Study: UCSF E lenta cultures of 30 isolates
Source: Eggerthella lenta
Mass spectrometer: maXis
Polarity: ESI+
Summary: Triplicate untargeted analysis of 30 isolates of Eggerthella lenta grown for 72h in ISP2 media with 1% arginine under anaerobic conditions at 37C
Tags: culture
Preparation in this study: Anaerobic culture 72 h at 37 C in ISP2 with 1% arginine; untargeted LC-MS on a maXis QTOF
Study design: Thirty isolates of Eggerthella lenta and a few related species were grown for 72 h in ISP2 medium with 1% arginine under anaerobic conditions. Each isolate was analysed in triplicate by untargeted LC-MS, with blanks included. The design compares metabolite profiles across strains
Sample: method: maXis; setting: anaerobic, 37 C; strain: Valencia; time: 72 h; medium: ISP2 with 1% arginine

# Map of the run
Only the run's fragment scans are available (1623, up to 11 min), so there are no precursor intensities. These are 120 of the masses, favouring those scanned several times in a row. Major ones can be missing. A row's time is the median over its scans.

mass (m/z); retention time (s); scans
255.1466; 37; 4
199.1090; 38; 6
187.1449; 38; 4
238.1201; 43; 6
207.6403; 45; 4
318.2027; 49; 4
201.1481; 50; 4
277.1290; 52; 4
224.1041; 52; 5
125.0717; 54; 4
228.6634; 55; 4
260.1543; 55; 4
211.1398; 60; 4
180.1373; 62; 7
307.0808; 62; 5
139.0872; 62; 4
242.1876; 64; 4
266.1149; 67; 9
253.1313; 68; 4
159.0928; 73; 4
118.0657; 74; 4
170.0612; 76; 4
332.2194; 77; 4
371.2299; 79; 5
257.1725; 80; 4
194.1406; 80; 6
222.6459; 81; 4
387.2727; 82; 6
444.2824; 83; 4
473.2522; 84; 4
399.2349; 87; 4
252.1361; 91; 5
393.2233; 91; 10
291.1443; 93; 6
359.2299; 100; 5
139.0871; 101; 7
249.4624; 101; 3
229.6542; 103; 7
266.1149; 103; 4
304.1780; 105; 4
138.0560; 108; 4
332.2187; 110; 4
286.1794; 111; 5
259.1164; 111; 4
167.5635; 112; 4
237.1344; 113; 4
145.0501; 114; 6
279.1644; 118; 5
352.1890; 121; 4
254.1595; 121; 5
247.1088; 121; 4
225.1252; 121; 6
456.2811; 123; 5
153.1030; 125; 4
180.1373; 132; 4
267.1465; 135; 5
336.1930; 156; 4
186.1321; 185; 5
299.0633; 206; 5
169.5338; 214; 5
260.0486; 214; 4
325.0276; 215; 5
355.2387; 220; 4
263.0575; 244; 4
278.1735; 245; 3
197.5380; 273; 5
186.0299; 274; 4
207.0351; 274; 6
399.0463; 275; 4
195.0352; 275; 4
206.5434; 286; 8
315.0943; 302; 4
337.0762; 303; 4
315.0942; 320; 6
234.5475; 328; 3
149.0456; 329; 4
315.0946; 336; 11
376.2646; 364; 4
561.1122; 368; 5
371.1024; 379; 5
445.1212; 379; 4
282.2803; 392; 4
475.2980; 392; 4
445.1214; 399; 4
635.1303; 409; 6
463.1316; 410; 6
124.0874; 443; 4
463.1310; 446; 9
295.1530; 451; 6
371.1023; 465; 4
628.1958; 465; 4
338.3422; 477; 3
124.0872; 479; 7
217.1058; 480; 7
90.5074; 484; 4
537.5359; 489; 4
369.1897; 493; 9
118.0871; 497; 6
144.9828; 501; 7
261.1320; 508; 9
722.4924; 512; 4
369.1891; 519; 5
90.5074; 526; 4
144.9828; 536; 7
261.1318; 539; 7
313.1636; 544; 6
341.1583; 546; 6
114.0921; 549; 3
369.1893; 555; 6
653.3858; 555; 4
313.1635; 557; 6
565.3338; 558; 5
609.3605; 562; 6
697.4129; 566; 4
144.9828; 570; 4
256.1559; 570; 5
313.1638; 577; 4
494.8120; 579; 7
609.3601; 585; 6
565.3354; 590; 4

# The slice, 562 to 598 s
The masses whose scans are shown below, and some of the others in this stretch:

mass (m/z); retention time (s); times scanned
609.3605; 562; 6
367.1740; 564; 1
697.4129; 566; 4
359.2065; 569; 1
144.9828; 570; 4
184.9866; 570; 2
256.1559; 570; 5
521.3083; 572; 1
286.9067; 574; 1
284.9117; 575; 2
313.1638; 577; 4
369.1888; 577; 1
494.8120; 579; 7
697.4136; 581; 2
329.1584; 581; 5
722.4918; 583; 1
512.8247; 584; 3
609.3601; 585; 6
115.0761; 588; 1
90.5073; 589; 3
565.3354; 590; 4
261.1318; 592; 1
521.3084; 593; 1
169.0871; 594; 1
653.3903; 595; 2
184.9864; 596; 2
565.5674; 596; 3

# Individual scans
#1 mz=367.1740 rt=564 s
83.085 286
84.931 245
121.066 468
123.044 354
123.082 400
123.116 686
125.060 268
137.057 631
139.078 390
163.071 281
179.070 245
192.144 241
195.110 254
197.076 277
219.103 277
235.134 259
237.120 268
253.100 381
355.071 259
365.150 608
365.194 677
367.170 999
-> By mass alone: 123.116 C9H15+, 121.066 C8H9O+, 83.085 C6H11+. No confident formula. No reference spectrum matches.

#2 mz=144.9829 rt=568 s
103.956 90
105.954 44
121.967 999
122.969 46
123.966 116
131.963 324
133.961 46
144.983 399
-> Likely inorganic or metal-containing ion.

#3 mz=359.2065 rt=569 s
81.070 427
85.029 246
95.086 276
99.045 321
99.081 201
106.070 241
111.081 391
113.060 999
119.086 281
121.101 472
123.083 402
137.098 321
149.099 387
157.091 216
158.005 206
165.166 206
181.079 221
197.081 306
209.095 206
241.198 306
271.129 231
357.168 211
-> Tentative composition C18H31O7+. Much of the strong signal is not assigned to this ion.

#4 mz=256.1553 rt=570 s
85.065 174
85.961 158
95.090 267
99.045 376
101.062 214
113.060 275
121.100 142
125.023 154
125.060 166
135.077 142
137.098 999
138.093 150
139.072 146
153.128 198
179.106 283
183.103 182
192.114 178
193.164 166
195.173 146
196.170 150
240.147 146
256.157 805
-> By mass alone: 153.128 C10H17O+, 99.045 C5H7O2+. No confident formula. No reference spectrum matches.

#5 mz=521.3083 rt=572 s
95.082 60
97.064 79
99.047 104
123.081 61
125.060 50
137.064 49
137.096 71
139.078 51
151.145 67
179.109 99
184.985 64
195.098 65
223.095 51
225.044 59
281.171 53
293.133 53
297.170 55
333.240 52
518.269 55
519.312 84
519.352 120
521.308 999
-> Tentative composition C27H46NaO8+. A better scan would help confirm this.

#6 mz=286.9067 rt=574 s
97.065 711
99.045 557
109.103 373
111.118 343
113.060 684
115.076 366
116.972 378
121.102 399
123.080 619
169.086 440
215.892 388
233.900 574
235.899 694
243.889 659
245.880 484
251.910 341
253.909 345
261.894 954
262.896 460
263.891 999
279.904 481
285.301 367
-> No confident formula. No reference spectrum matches.

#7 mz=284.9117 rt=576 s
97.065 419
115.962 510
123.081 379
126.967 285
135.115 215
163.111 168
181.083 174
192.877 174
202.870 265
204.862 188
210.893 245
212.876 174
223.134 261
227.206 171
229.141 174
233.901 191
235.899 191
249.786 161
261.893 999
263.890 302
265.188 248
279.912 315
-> No confident formula. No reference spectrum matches.

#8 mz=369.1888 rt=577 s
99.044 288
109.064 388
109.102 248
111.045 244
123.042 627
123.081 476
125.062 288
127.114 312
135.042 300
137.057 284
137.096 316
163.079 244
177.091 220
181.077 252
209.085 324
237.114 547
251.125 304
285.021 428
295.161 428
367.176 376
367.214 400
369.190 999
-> By mass alone: 123.081 C8H11O+, 111.045 C6H7O2+, 109.102 C8H13+. No confident formula. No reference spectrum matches.

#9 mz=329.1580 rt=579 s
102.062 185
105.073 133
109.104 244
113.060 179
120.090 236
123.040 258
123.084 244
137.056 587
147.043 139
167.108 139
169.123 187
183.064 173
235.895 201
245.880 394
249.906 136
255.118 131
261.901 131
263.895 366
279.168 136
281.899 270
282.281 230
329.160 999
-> By mass alone: 113.060 C6H9O2+. No confident formula. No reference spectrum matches.

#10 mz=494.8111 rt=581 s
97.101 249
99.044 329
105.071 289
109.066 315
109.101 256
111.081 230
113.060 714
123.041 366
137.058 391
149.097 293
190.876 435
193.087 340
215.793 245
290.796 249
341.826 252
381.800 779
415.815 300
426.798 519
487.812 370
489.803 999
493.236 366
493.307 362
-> By mass alone: 149.097 C10H13O+, 113.060 C6H9O2+, 109.101 C8H13+, 109.066 C7H9O+, 105.071 C8H9+, 97.101 C7H13+. No confident formula. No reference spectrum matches.

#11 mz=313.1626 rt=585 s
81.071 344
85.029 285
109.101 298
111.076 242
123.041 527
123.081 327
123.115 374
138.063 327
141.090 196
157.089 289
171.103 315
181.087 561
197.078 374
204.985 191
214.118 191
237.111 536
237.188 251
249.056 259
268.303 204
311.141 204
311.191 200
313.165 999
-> Tentative composition C14H26NaO6+. The call may need more than this one scan. Much of the strong signal is not assigned to this ion.

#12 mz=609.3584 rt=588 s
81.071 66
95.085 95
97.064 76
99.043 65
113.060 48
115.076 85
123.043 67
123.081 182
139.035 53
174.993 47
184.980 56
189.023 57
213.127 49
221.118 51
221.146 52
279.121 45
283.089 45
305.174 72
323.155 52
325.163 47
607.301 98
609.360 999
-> By mass alone: 123.081 C8H11O+, 115.076 C6H11O2+, 95.085 C7H11+, 81.071 C6H9+. No confident formula. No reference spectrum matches.

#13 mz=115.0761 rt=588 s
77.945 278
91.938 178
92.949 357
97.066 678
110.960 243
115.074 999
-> Tentative composition C6H11O2+.

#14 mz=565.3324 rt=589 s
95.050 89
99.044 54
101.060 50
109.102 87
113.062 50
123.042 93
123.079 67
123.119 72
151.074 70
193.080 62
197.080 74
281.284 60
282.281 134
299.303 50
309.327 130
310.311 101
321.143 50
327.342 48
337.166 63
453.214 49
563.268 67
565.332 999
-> By mass alone: 109.102 C8H13+, 101.060 C5H9O2+, 95.050 C6H7O+. No confident formula. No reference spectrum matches.

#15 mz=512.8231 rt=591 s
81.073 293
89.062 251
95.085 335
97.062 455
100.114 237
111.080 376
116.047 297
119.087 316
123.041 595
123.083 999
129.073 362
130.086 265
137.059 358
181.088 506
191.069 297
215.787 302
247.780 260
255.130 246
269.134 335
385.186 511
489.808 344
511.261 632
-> By mass alone: 119.087 C9H11+, 95.085 C7H11+. No confident formula. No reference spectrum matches.

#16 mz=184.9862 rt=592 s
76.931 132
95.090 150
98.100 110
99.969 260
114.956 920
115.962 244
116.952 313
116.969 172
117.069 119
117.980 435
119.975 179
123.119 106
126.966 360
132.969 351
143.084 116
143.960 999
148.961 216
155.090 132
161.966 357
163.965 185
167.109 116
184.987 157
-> Likely inorganic or metal-containing ion.

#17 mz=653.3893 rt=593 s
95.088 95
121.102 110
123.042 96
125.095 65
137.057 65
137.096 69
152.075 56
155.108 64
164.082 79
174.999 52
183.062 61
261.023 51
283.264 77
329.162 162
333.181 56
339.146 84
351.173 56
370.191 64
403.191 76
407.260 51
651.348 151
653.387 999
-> By mass alone: 155.108 C9H15O2+, 121.102 C9H13+. No confident formula. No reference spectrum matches.

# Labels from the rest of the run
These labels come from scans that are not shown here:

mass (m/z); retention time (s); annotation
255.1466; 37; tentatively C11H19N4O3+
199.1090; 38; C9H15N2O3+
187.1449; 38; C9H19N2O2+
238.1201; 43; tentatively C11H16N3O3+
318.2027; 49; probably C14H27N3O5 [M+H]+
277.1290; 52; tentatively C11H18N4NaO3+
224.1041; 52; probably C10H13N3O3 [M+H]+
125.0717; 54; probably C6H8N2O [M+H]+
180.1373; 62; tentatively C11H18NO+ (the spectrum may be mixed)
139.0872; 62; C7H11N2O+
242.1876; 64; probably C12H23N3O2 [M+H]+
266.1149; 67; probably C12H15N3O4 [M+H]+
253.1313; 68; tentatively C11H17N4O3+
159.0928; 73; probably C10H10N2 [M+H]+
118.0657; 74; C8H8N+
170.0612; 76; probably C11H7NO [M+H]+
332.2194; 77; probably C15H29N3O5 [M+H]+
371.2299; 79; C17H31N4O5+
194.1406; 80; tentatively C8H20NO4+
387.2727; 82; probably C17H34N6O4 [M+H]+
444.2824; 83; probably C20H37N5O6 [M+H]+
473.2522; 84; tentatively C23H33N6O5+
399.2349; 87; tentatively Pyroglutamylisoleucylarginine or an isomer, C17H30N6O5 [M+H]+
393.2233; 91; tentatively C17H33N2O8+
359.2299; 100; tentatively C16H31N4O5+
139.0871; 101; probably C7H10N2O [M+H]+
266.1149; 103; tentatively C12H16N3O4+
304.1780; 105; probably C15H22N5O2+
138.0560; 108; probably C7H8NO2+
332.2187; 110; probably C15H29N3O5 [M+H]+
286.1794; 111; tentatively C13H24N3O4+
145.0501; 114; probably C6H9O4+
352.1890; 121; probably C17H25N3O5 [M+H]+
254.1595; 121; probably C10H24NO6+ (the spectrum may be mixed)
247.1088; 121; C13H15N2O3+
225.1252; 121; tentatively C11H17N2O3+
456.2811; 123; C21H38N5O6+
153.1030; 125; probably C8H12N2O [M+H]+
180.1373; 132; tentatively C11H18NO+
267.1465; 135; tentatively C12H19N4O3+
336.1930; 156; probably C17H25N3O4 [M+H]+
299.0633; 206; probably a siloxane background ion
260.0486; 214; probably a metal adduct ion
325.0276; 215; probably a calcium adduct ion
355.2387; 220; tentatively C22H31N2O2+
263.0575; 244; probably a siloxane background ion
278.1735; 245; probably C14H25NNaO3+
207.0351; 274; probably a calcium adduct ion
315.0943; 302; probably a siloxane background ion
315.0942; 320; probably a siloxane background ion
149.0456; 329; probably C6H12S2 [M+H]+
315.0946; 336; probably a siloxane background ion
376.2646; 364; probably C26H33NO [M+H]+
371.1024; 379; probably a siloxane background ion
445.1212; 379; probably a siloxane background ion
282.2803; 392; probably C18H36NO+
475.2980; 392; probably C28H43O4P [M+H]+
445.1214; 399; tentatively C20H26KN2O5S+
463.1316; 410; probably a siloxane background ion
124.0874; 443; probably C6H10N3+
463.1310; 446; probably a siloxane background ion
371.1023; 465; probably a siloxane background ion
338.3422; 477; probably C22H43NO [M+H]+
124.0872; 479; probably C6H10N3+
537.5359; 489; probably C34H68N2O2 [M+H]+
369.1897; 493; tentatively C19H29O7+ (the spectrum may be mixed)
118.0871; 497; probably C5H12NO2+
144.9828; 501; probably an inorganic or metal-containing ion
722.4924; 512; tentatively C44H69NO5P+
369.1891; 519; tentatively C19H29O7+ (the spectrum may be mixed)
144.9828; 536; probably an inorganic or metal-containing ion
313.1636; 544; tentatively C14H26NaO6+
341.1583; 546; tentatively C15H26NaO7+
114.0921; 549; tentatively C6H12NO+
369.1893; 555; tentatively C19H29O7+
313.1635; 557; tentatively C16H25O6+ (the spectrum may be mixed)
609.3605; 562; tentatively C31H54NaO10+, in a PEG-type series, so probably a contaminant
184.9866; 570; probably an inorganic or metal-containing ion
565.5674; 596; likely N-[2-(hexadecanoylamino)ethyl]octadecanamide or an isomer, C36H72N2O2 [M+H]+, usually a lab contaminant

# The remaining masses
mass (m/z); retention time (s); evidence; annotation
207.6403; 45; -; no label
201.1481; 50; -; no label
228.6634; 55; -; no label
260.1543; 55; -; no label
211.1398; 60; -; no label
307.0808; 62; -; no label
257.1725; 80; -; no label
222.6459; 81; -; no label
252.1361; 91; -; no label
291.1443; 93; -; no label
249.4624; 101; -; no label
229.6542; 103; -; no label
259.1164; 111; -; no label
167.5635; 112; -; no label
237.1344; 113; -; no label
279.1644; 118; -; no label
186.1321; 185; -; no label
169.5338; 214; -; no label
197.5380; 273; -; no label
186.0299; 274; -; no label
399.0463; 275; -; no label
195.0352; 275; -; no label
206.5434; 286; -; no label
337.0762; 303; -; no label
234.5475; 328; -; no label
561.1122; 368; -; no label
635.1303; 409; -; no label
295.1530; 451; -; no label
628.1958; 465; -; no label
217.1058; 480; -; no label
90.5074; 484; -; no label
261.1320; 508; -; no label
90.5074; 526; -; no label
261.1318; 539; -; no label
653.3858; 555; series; probably a PEG-type polymer or detergent, one of a series 44.026 Da apart in neutral mass
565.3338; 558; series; probably a PEG-type polymer or detergent, one of a series 44.026 Da apart in neutral mass
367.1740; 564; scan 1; no label
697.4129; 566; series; probably a PEG-type polymer or detergent, one of a series 44.026 Da apart in neutral mass
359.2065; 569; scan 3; tentatively C18H31O7+ (the spectrum may be mixed)
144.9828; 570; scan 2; probably an inorganic or metal-containing ion
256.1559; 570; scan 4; no label
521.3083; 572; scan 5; tentatively C27H46NaO8+, in a PEG-type series, so probably a contaminant
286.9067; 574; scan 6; no label
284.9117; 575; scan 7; no label
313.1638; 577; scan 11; tentatively C14H26NaO6+ (the spectrum may be mixed)
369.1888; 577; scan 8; no label
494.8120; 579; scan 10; no label
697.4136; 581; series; probably a PEG-type polymer or detergent, one of a series 44.026 Da apart in neutral mass
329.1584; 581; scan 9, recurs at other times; no label (perhaps background, or a peak's tail)
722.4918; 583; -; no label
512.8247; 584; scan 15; no label
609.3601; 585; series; probably a PEG-type polymer or detergent, one of a series 44.026 Da apart in neutral mass
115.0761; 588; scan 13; tentatively C6H11O2+
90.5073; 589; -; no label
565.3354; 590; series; probably a PEG-type polymer or detergent, one of a series 44.026 Da apart in neutral mass
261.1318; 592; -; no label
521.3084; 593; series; probably a PEG-type polymer or detergent, one of a series 44.026 Da apart in neutral mass
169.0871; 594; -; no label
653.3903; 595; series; probably a PEG-type polymer or detergent, one of a series 44.026 Da apart in neutral mass
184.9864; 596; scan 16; probably an inorganic or metal-containing ion